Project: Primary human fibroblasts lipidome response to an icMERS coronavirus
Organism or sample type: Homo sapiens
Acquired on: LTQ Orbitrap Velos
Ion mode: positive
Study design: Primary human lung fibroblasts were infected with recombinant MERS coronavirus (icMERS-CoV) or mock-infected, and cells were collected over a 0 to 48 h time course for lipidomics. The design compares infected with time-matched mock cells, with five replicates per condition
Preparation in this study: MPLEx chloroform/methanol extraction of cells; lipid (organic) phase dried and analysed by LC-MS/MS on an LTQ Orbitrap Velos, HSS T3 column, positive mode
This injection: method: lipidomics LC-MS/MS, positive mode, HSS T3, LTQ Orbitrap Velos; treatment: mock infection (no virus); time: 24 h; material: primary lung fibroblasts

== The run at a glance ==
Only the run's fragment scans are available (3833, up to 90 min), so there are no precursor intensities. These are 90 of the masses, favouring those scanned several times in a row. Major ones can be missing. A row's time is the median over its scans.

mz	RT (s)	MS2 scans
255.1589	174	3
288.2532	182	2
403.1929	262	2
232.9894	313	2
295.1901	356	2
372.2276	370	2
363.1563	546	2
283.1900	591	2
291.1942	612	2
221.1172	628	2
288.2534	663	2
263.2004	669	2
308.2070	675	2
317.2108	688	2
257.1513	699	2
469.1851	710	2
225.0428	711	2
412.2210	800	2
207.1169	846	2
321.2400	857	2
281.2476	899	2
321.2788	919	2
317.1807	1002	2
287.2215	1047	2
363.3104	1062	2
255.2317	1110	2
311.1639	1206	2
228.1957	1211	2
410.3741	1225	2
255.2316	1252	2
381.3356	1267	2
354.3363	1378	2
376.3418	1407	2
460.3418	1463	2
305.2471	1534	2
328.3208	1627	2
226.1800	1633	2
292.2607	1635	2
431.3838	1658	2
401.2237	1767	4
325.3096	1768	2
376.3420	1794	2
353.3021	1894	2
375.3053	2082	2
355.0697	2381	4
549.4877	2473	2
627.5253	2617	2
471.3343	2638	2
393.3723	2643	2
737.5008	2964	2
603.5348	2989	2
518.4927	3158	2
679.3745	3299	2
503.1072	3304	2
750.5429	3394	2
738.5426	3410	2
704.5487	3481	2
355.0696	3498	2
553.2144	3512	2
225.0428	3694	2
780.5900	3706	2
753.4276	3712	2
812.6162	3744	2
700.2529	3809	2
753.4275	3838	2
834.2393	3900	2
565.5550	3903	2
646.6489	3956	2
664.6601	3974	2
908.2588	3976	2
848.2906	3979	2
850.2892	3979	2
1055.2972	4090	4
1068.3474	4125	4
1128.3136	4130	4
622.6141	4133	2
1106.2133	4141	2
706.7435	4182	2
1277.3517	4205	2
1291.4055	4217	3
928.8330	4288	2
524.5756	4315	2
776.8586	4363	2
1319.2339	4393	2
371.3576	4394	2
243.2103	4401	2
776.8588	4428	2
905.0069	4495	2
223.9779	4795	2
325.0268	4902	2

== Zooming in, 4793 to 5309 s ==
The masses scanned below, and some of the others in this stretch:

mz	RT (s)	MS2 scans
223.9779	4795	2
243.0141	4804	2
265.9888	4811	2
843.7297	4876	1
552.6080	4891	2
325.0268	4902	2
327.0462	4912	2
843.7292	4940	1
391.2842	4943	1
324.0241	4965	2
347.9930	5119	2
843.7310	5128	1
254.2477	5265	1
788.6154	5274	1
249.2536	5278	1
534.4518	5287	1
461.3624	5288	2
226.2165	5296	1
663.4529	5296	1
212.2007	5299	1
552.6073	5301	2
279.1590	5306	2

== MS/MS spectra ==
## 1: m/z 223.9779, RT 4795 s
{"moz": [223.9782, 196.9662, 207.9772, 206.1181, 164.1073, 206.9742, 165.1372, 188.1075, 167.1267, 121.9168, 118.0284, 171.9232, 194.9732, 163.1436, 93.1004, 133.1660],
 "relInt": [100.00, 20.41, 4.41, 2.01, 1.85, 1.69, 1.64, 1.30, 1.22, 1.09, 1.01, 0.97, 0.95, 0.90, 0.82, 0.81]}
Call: Reads as inorganic or metal-containing ion. Confidence 0.80.

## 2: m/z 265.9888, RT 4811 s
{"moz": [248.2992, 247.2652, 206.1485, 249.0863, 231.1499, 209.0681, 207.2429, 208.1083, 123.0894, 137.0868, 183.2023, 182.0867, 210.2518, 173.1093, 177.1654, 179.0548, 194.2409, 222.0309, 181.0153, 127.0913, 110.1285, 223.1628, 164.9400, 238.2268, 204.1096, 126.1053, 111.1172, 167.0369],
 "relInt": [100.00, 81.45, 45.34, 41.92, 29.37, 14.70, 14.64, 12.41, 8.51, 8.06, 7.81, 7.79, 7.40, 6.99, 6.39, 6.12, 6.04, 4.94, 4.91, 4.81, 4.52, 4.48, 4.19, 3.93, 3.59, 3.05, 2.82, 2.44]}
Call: Reads as inorganic or metal-containing ion. This scan alone may not settle the call. Confidence 0.78.

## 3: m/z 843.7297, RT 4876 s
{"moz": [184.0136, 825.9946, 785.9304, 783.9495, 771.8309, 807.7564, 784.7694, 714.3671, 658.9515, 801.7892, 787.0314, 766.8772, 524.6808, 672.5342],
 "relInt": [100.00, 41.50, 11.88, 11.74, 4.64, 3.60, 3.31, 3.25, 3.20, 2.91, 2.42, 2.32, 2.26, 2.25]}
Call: A weak lead: SM 44:1;O2, C49H100N2O6P, [M]+. Confidence 0.58.

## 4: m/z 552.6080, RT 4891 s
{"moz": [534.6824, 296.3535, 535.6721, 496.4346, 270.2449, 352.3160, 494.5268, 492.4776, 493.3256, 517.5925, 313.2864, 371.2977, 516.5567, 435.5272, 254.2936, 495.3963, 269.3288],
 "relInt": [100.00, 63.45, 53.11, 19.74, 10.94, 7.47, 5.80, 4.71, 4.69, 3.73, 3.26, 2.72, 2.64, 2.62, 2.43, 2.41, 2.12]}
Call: Reads as inorganic or metal-containing ion. Confidence 0.80.

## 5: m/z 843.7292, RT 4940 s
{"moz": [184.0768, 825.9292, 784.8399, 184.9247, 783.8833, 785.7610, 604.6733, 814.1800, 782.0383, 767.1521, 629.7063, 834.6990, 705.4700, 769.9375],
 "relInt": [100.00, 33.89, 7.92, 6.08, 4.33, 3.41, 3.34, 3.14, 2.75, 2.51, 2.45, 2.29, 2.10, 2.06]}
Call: Likely the lipid SM 44:1;O2 (C49H99N2O6P, [M+H]+). Confidence 0.75.

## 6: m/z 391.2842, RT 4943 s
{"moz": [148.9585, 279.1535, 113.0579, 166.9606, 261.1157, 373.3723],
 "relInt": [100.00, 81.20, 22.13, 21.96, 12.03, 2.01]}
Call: Ion formula probably C24H39O4+. This scan alone may not settle the call. Much of the strong signal is not assigned to this ion.

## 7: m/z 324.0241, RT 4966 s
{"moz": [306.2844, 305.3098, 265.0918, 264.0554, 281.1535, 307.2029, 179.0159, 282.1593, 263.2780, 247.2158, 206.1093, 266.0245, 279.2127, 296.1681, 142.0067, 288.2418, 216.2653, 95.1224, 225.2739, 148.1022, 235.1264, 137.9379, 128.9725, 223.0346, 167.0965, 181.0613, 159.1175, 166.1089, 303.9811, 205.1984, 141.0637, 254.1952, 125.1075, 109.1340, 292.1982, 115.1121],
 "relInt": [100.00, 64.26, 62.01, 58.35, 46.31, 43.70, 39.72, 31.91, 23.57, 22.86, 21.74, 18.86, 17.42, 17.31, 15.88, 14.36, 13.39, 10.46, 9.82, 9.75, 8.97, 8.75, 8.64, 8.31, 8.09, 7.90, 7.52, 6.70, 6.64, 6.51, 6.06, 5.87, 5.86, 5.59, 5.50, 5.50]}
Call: Low-mass fragments fit 115.1121 C7H15O+. Formula: undetermined. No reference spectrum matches.

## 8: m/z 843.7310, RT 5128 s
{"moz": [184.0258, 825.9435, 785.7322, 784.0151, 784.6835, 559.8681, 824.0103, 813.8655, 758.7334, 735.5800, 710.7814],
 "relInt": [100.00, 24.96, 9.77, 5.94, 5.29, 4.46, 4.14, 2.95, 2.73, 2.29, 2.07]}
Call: Ion formula probably C49H100N2O6P+.

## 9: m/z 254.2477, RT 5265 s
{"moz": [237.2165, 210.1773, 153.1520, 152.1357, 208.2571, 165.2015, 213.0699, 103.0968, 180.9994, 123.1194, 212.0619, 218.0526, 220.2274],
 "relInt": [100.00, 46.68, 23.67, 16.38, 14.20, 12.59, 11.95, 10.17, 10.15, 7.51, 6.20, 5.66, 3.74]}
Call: Ion formula probably C16H32NO+. This scan alone may not settle the call. Much of the strong signal is not assigned to this ion.

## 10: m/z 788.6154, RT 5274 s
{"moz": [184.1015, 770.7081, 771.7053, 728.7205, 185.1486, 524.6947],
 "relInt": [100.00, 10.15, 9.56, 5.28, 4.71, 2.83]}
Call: Ion formula probably C44H87NO8P+. Confidence 0.79. Likely class: Glycerophospholipids.

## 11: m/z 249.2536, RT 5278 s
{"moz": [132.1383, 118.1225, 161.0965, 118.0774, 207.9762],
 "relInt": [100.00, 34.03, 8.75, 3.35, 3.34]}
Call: Low-mass fragments fit 132.1383 C7H18NO+, 118.1225 C6H16NO+. Formula: undetermined. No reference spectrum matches.

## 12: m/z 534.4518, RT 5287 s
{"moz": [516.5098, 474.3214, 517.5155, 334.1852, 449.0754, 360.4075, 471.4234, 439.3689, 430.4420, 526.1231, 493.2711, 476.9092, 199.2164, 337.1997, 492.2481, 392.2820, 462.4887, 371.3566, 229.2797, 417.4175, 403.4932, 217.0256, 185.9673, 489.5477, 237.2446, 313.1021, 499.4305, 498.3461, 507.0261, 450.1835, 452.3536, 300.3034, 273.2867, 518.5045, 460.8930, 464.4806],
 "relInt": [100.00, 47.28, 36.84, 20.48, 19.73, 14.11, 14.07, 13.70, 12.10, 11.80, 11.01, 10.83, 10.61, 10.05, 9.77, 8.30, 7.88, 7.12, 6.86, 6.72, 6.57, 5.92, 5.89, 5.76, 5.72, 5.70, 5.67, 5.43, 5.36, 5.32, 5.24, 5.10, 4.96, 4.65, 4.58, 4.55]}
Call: Ion formula probably C33H60NO4+.

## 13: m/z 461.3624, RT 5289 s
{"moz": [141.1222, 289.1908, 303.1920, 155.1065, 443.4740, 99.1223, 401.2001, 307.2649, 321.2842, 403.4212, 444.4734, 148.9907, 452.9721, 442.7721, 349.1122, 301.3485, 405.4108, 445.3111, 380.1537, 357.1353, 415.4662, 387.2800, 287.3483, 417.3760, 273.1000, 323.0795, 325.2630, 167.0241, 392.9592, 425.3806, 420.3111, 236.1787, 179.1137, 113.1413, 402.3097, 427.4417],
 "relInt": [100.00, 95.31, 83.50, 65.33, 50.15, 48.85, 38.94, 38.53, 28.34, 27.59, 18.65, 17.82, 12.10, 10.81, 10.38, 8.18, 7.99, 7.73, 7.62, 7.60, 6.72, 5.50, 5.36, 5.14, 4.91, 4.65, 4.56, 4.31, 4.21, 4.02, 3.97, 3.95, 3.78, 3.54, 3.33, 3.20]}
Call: Ion formula probably C29H49O4+. This scan alone may not settle the call. Much of the strong signal is not assigned to this ion.

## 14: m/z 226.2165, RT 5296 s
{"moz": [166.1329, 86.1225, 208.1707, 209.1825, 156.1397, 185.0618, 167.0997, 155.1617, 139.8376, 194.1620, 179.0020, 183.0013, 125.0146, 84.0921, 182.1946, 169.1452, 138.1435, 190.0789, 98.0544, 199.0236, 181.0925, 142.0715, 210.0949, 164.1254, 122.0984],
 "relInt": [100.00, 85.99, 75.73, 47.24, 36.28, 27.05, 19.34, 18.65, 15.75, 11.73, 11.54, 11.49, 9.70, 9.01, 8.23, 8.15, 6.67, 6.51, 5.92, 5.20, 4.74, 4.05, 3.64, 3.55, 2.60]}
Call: The ion is C14H28NO+. This scan alone may not settle the call. Much of the strong signal is not assigned to this ion.

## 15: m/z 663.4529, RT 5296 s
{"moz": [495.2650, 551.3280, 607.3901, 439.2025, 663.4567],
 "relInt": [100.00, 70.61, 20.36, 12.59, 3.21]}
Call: [M+H]+ of C42H63O4P, probably Tris(2,4-di-tert-butylphenyl)phosphate, CC(C)(C)c1ccc(OP(=O)(Oc2ccc(C(C)(C)C)cc2C(C)(C)C)Oc2ccc(C(C)(C)C)cc2C(C)(C)C)c(C(C)(C)C)c1. Confidence 0.80. Likely class: Organic phosphoric acids and derivatives.
Candidates for C42H63O4P [M+H]+, with the chance of each: Tris(2,4-di-tert-butylphenyl)phosphate, CC(C)(C)c1ccc(OP(=O)(Oc2ccc(C(C)(C)C)cc2C(C)(C)C)Oc2ccc(C(C)(C)C)cc2C(C)(C)C)c(C(C)(C)C)c1, p=0.80; tris(3,5-ditert-butylphenyl) phosphate, CC(C)(C)c1cc(OP(=O)(Oc2cc(C(C)(C)C)cc(C(C)(C)C)c2)Oc2cc(C(C)(C)C)cc(C(C)(C)C)c2)cc(C(C)(C)C)c1, p=0.04; something else, p=0.16
Peak assignments: 439.2025 C26H32O4P+; 495.2650 C30H40O4P+; 551.3280 C34H48O4P+; 607.3901 C38H56O4P+; 663.4567 C42H64O4P+ precursor

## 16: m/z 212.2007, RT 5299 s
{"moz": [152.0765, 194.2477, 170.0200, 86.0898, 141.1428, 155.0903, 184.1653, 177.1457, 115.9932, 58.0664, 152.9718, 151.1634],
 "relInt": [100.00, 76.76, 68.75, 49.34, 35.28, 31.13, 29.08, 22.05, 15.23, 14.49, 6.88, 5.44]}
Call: Ion formula probably C13H26NO+. This scan alone may not settle the call. Much of the strong signal is not assigned to this ion.

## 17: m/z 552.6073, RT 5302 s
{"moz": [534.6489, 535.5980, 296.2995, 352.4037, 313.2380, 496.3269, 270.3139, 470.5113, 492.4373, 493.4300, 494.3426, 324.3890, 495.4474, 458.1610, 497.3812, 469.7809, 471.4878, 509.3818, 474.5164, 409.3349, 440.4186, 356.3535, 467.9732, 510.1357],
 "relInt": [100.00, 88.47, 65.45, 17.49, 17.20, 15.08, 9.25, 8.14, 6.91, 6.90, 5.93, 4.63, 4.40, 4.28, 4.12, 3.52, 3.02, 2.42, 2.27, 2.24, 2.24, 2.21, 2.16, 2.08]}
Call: Ion formula probably C37H78NO+.

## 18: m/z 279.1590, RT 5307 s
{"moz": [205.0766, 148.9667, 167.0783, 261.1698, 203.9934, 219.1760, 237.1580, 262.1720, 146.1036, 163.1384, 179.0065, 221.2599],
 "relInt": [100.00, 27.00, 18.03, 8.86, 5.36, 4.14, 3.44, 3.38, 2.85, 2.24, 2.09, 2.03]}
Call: The ion is C16H23O4+. This scan alone may not settle the call. Much of the strong signal is not assigned to this ion.

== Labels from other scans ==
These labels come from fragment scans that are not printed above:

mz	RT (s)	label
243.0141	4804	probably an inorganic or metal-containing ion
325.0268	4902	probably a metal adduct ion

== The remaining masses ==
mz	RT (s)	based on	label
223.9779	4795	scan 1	probably an inorganic or metal-containing ion
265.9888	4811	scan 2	probably an inorganic or metal-containing ion
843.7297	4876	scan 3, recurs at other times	tentatively SM 44:1;O2, C49H100N2O6P [M]+ (perhaps background, or a peak's tail)
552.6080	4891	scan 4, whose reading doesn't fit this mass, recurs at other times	no label (perhaps background, or a peak's tail)
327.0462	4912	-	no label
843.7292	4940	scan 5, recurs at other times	likely SM 44:1;O2, C49H99N2O6P [M+H]+ (perhaps background, or a peak's tail)
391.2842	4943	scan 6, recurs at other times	tentatively C24H39O4+ (the spectrum may be mixed) (perhaps background, or a peak's tail)
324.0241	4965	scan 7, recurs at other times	no label (perhaps background, or a peak's tail)
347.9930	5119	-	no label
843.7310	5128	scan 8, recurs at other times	tentatively C49H100N2O6P+ (perhaps background, or a peak's tail)
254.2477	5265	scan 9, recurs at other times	tentatively C16H32NO+ (the spectrum may be mixed) (perhaps background, or a peak's tail)
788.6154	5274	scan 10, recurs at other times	tentatively C44H87NO8P+ (perhaps background, or a peak's tail)
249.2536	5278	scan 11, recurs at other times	no label (perhaps background, or a peak's tail)
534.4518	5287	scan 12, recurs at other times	tentatively C33H60NO4+ (perhaps background, or a peak's tail)
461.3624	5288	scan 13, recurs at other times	tentatively C29H49O4+ (the spectrum may be mixed) (perhaps background, or a peak's tail)
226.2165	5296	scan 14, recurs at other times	probably C14H28NO+ (the spectrum may be mixed) (perhaps background, or a peak's tail)
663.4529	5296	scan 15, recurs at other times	likely Tris(2,4-di-tert-butylphenyl)phosphate, C42H63O4P [M+H]+, usually a lab contaminant (perhaps background, or a peak's tail)
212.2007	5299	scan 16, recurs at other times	tentatively C13H26NO+ (the spectrum may be mixed) (perhaps background, or a peak's tail)
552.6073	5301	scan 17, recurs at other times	tentatively C37H78NO+ (perhaps background, or a peak's tail)
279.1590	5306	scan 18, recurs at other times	probably C16H23O4+ (the spectrum may be mixed) (perhaps background, or a peak's tail)